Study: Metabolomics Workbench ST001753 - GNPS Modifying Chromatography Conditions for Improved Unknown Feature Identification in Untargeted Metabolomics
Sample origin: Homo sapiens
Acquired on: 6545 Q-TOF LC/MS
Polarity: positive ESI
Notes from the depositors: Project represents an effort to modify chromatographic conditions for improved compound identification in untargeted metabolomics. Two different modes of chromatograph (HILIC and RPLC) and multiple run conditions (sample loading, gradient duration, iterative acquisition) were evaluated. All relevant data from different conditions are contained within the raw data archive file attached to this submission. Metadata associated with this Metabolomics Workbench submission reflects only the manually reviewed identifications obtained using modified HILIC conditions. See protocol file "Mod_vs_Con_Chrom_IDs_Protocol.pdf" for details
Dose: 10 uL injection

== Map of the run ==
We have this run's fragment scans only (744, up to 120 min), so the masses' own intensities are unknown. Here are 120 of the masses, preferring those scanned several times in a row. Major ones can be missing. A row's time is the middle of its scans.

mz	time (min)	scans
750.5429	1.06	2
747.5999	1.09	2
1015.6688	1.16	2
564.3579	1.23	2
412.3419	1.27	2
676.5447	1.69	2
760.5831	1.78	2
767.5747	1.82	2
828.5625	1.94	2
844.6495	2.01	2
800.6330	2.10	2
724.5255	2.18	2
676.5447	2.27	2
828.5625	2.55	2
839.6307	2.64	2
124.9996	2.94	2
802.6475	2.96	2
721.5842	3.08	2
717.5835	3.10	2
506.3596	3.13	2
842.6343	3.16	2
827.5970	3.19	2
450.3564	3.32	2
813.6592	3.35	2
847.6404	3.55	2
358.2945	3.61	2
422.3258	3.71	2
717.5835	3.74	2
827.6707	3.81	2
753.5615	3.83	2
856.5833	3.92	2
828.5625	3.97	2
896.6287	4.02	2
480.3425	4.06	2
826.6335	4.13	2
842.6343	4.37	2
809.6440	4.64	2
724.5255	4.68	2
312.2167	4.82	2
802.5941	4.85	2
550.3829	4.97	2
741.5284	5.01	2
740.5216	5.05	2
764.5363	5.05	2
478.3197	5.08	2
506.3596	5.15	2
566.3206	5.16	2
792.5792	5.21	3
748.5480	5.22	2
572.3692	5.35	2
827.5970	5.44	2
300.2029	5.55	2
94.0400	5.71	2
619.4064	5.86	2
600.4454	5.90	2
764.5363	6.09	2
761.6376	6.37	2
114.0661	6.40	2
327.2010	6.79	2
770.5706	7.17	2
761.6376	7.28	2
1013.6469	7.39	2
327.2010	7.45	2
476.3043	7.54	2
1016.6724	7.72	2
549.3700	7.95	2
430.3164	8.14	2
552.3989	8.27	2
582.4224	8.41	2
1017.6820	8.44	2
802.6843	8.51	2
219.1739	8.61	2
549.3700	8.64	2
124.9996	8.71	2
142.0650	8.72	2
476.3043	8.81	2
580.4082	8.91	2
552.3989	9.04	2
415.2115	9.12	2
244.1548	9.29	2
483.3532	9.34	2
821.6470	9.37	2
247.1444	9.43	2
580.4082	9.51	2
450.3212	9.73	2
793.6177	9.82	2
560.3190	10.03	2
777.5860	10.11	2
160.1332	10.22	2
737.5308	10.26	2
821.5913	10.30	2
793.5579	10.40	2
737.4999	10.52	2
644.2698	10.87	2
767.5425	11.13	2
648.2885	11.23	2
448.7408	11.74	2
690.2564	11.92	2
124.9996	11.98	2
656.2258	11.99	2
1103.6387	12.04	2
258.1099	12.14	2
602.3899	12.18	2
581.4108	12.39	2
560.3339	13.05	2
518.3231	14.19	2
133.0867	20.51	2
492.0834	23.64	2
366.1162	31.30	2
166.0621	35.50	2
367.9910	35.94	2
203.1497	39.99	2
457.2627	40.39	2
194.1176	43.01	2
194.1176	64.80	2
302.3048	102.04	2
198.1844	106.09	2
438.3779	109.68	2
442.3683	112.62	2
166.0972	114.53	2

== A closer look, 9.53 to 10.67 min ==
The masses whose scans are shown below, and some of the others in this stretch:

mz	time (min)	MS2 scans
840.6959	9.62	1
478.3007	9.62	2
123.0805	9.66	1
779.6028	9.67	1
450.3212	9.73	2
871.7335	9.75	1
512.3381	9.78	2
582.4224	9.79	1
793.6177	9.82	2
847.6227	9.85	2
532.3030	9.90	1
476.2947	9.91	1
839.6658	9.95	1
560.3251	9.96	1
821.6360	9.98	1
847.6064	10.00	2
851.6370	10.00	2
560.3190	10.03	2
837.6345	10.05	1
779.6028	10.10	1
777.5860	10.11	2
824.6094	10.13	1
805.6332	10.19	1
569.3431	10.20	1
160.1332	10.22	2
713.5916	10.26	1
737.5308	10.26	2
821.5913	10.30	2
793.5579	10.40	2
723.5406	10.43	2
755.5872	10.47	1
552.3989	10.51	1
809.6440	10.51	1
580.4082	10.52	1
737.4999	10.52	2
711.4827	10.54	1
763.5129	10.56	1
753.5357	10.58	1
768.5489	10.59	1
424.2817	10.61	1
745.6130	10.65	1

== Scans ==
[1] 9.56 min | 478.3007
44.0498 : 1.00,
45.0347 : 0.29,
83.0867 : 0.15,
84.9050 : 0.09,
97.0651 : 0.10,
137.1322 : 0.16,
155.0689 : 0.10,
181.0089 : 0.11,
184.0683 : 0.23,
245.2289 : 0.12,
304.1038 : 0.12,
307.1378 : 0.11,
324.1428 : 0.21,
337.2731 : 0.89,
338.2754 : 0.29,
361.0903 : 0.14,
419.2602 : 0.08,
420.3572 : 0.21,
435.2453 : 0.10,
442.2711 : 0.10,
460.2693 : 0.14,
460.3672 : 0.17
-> By mass alone: 137.1322 C10H17+, 44.0498 C2H6N+.

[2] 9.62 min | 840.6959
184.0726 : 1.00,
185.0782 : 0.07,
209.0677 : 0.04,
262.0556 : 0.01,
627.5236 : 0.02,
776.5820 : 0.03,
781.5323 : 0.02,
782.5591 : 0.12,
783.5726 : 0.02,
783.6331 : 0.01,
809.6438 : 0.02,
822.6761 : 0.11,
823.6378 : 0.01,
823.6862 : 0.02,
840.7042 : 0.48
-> Ion formula C48H95N3O6P+; adduct and structure open. Another ion of the same compound would help confirm this. (p = 0.91).
Assigned peaks:
- 209.0677 C6H14N2O4P+
- 840.7042 C48H95N3O6P+ precursor

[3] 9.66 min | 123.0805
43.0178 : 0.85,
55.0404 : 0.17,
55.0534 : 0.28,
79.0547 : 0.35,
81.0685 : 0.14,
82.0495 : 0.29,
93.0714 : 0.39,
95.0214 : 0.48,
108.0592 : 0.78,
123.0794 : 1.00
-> C8H11O+; most likely C8H10O as [M+H]+. No structure assigned.

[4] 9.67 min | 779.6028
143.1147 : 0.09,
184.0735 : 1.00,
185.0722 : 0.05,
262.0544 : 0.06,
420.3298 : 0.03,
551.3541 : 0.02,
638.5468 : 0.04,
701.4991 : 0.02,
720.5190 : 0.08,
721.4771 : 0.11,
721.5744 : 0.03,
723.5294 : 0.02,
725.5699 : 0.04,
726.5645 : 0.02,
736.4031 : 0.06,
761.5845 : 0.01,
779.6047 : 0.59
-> Tentatively the lipid SM 40:5;O2 (C45H83N2O6P, [M+H]+). (p = 0.51)

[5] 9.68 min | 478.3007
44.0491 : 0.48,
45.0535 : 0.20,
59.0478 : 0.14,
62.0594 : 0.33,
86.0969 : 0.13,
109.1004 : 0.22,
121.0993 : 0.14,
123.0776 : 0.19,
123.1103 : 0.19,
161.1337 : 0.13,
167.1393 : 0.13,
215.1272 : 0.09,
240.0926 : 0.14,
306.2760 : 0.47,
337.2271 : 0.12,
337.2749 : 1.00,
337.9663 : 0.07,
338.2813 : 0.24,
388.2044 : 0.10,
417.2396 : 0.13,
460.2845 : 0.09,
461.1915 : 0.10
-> By mass alone: 86.0969 C5H12N+, 62.0594 C2H8NO+, 44.0491 C2H6N+.

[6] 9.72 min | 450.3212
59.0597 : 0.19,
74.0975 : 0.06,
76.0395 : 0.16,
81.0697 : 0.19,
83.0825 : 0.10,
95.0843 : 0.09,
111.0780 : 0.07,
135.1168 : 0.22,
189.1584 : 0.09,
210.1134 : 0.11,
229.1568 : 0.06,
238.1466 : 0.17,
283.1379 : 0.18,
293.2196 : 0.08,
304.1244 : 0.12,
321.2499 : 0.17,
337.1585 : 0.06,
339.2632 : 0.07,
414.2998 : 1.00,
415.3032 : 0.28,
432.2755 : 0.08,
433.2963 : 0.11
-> C26H44NO5+; most likely C26H43NO5 as [M+H]+. No structure assigned. (p = 0.90).
Assigned peaks:
- 74.0975 C4H12N+
- 76.0395 C2H6NO2+
- 81.0697 C6H9+
- 95.0843 C7H11+
- 135.1168 C10H15+
- 210.1134 C11H16NO3+
- 229.1568 C16H21O+
- 414.2998 C26H40NO3+
- 433.2963 C26H41O5+

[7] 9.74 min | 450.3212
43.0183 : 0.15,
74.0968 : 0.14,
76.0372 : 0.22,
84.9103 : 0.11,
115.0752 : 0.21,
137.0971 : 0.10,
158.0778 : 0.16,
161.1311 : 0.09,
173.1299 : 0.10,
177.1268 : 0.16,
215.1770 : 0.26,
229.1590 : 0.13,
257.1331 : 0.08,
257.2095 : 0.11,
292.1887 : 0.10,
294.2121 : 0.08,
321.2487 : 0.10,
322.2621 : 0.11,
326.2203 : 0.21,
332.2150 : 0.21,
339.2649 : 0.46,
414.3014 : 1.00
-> [M+H]+ of C26H43NO5: Glycoursodeoxycholic acid, CC(CCC(=O)NCC(=O)O)C1CCC2C3C(O)CC4CC(O)CCC4(C)C3CCC12C, or an isomer much like it. (p = 0.93).
Assigned peaks:
- 43.0183 C2H3O+
- 74.0968 C4H12N+
- 115.0752 C6H11O2+
- 137.0971 C9H13O+
- 161.1311 C12H17+
- 177.1268 C12H17O+
- 229.1590 C16H21O+
- 257.2095 C15H29O3+
- 292.1887 C17H26NO3+
- 332.2150 C24H28O+•
- 414.3014 C26H40NO3+

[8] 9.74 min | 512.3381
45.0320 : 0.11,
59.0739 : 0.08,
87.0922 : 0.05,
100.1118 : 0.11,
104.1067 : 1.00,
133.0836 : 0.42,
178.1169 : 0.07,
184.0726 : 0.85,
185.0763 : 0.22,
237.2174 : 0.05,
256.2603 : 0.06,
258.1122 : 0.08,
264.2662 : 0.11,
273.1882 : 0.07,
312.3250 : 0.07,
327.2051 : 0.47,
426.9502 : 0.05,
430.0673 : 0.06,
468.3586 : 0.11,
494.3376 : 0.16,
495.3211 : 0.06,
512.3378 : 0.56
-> Tentatively the lipid LPC 16:0;O (C24H50NO8P, [M+H]+). A better scan would help confirm this. (p = 0.55).
Assigned peaks:
- 100.1118 C6H14N+
- 104.1067 C5H14NO+
- 312.3250 C20H42NO+
- 512.3378 C24H51NO8P+ precursor

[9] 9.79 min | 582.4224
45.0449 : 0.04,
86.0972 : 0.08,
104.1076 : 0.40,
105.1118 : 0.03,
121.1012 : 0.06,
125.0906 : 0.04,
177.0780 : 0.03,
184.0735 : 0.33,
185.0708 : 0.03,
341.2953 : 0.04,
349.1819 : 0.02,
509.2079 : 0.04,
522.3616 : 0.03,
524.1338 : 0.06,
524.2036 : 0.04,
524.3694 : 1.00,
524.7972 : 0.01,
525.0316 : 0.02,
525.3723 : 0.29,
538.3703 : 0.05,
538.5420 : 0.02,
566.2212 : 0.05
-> By mass alone: 121.1012 C9H13+, 104.1076 C5H14NO+, 86.0972 C5H12N+. Often a marker: 104.1076 (choline); isomers are possible.

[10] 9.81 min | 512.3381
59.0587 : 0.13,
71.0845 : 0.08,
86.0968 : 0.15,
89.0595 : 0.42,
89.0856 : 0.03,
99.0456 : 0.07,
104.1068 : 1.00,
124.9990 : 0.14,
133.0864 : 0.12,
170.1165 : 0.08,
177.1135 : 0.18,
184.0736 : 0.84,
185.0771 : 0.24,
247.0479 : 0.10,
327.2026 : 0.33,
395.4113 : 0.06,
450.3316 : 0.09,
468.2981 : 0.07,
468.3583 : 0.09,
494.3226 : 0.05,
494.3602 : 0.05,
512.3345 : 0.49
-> Tentatively the lipid LPC 16:0;O (C24H50NO8P, [M+H]+). (p = 0.57).
Assigned peaks:
- 71.0845 C5H11+
- 86.0968 C5H12N+
- 89.0595 C4H9O2+
- 104.1068 C5H14NO+
- 124.9990 C2H6O4P+
- 133.0864 C6H13O3+
- 170.1165 C9H16NO2+
- 177.1135 C11H15NO+•
- 450.3316 C23H49NO5P+
- 494.3226 C24H49NO7P+
- 512.3345 C24H51NO8P+ precursor

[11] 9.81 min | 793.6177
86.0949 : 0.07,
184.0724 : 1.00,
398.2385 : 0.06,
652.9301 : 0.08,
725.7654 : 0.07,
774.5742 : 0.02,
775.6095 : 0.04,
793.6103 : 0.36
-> C46H86N2O6P+; most likely C46H85N2O6P as [M+H]+. No structure assigned. (p = 0.74)

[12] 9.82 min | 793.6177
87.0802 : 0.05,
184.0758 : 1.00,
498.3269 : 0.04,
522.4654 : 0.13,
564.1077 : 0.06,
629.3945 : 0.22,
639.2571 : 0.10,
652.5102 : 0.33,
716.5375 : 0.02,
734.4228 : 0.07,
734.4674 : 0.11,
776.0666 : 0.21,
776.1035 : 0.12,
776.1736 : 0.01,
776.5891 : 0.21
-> Best ion formula, uncertain: C46H86N2O6P+. A better scan would help confirm this. (p = 0.72).
Assigned peaks:
- 87.0802 C5H11O+
- 652.5102 C38H71NO5P+
- 776.5891 C46H83NO6P+

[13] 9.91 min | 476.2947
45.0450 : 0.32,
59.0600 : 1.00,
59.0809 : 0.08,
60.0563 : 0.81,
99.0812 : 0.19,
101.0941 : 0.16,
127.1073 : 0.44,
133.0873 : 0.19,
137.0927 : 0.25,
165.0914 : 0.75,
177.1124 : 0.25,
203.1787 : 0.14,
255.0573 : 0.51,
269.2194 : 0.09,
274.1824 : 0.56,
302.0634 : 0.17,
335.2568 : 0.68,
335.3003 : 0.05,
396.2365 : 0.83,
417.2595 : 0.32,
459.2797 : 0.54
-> By mass alone: 99.0812 C6H11O+, 59.0600 C2H7N2+.

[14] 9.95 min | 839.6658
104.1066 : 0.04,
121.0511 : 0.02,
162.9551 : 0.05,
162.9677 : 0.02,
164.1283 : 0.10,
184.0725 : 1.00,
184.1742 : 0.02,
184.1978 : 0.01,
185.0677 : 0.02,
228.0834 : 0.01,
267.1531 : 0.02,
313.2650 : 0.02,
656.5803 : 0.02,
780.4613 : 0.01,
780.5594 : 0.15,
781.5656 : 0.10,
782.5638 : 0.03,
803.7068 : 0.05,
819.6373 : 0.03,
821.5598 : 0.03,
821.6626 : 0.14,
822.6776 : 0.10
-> C48H92N2O7P+; most likely C48H88NO7P as [M+NH4]+. No structure assigned. (p = 0.77).
Assigned peaks:
- 164.1283 C7H18NO3+

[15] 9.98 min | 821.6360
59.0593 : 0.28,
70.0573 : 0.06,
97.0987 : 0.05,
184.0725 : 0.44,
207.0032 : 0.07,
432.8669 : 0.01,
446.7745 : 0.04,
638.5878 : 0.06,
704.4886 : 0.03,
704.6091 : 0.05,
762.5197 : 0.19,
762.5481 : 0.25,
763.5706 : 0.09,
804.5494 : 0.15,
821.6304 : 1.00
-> Tentatively the lipid PC 36:1;O (C44H86NO9P, [M+NH4]+). (p = 0.51).
Assigned peaks:
- 59.0593 C2H7N2+
- 638.5878 C43H76NO2+
- 821.6304 C44H90N2O9P+ precursor

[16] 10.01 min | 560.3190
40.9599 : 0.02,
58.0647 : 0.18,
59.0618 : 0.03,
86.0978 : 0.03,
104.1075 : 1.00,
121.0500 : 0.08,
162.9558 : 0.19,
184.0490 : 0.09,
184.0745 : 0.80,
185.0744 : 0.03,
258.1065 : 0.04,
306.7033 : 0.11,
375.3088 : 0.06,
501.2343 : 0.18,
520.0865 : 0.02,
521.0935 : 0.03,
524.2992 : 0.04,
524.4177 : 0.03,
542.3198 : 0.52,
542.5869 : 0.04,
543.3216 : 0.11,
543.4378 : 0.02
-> By mass alone: 104.1075 C5H14NO+, 58.0647 C3H8N+. Often a marker: 104.1075 (choline); isomers are possible.

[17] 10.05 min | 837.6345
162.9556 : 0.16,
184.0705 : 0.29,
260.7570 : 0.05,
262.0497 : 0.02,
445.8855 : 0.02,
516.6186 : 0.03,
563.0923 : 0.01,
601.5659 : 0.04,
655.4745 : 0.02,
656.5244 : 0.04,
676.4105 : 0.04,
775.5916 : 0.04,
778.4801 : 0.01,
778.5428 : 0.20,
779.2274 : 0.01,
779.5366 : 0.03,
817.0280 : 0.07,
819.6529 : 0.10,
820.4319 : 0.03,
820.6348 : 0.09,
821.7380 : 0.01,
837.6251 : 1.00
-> Best ion formula, uncertain: C44H90N2O10P+.

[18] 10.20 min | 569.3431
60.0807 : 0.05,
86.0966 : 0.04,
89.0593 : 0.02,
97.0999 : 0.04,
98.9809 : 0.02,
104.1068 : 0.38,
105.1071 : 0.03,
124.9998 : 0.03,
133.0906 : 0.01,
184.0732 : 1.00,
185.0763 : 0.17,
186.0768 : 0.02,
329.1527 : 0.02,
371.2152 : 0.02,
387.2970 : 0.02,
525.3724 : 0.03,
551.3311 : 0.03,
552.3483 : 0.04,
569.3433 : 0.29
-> Likely the lipid LPC 22:6 (C30H50NO7P, [M+H]+). The selected precursor is its M+1 isotope peak. (p = 0.79)

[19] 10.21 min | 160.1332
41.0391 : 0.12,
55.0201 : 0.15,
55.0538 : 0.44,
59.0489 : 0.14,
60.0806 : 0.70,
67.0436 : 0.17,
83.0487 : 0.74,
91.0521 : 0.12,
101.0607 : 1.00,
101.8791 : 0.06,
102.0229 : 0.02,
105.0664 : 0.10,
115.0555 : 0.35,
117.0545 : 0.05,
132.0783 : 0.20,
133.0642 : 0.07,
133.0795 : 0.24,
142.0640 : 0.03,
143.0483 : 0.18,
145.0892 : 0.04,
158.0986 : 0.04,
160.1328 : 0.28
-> Ion formula C8H18NO2+; adduct and structure open. (p = 1.00).
Assigned peaks:
- 41.0391 C3H5+
- 55.0538 C4H7+
- 59.0489 C3H7O+
- 60.0806 C3H10N+
- 83.0487 C5H7O+
- 101.0607 C5H9O2+
- 160.1328 C8H18NO2+ precursor

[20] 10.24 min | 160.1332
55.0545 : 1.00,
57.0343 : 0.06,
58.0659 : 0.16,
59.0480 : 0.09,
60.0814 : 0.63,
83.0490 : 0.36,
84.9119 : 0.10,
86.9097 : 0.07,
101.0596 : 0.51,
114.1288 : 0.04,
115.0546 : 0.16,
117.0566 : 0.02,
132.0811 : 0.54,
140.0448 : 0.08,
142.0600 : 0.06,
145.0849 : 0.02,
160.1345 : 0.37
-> Tentatively 5-Aminovaleric acid betaine, C[N+](C)(C)CCCCC(=O)[O-] (C8H18NO2, [M]+). (p = 0.66).
Assigned peaks:
- 55.0545 C4H7+
- 57.0343 C3H5O+
- 58.0659 C3H8N+
- 59.0480 C3H7O+
- 60.0814 C3H10N+
- 83.0490 C5H7O+
- 101.0596 C5H9O2+
- 114.1288 C7H16N+
- 160.1345 C8H18NO2+ precursor
Possible structures for C8H17NO2 [M]+ (probability):
- 0.66 5-Aminovaleric acid betaine, C[N+](C)(C)CCCCC(=O)[O-]
- 0.05 4-aminovaleric acid betaine, CC(CCC(=O)[O-])[N+](C)(C)C
- 0.29 something else

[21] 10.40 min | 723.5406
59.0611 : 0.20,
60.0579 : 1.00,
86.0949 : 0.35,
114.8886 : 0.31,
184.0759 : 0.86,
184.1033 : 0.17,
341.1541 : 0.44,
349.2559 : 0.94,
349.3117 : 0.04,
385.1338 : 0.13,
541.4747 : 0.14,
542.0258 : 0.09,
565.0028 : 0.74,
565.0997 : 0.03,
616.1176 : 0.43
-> Best ion formula, uncertain: C39H77N2NaO6P+. A better scan would help confirm this.

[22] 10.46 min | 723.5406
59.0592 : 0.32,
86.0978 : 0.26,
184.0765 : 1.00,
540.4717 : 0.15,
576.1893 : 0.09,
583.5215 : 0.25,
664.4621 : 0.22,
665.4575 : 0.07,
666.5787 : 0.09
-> Best ion formula, uncertain: C39H77N2NaO6P+. (p = 0.75).
Assigned peaks:
- 59.0592 C2H7N2+
- 664.4621 C36H68NNaO6P+
- 665.4575 C35H67N2NaO6P+

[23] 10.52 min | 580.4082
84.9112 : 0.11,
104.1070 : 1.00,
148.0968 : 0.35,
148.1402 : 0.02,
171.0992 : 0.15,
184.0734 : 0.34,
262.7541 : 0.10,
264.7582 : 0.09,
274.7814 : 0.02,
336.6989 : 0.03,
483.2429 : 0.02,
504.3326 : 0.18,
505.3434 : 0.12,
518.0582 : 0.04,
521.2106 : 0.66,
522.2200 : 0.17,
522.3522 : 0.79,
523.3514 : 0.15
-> By mass alone: 148.0968 C6H14NO3+, 104.1070 C5H14NO+. Often a marker: 104.1070 (choline); isomers are possible.

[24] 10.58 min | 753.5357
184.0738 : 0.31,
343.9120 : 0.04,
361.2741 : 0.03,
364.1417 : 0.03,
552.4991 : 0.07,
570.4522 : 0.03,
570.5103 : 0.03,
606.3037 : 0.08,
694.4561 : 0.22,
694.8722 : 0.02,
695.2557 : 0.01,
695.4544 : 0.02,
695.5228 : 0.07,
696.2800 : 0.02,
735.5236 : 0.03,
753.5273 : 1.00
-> Tentative formulas, best first: C38H78N2O10P+, score 0.12.

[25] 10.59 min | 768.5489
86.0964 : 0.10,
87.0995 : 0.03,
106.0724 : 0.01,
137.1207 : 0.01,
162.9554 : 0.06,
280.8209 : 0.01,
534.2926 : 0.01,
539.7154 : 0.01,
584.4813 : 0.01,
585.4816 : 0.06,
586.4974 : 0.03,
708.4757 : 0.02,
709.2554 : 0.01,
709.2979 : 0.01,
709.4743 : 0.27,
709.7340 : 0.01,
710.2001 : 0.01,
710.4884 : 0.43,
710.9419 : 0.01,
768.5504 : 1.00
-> Tentatively CCCCCCCCCCCCCCCC(=O)OCC(COP(=O)([O-])OCC[N+](C)(C)C)OC(=O)CCCCCCCC1CC1CCCCCC or a related isomer (C41H80NO8P, [M+Na]+). (p = 0.51).
Assigned peaks:
- 86.0964 C5H12N+
- 709.4743 C38H71NaO8P+
- 768.5504 C41H80NNaO8P+ precursor

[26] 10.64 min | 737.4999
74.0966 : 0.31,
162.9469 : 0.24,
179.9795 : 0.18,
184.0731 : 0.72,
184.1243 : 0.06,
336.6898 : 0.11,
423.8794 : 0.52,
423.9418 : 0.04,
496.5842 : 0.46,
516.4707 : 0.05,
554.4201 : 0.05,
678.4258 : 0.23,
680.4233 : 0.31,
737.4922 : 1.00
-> Neutral losses: C3H9N to 678.4258. By mass alone: 74.0966 C4H12N+.

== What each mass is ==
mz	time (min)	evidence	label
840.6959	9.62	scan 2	probably C48H95N3O6P+
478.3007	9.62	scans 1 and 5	unknown
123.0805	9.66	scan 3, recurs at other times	probably C8H10O [M+H]+ (perhaps background, or a peak's tail)
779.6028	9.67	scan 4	tentatively SM 40:5;O2, C45H83N2O6P [M+H]+
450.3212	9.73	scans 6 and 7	Glycoursodeoxycholic acid or an isomer, C26H43NO5 [M+H]+
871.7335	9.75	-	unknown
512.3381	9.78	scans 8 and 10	tentatively LPC 16:0;O, C24H50NO8P [M+H]+
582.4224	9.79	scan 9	unknown
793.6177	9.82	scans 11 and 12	probably C46H85N2O6P [M+H]+
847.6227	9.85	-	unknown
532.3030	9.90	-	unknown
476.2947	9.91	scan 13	unknown
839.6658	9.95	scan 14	probably C48H88NO7P [M+NH4]+
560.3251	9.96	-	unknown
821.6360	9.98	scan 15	tentatively PC 36:1;O, C44H86NO9P [M+NH4]+
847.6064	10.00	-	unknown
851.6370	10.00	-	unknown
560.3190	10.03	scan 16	unknown
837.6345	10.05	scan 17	tentatively C44H90N2O10P+
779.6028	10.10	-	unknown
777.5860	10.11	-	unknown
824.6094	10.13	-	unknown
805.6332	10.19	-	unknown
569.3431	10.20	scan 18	perhaps an isotope peak of C30H51NO7P+
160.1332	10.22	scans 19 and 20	tentatively 5-Aminovaleric acid betaine, C8H18NO2 [M]+
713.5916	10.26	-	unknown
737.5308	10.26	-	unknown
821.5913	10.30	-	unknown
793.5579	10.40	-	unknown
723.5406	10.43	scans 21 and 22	tentatively C39H77N2NaO6P+
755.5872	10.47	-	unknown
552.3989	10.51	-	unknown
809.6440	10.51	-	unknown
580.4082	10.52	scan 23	unknown
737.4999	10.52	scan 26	unknown
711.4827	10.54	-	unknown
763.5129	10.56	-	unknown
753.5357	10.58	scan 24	unknown
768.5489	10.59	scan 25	tentatively CCCCCCCCCCCCCCCC(=O)OCC(COP(=O)([O-])OCC[N+](C)(C)C)OC(=O)CCCCCCCC1CC1CCCCCC or an isomer, C41H80NO8P [M+Na]+
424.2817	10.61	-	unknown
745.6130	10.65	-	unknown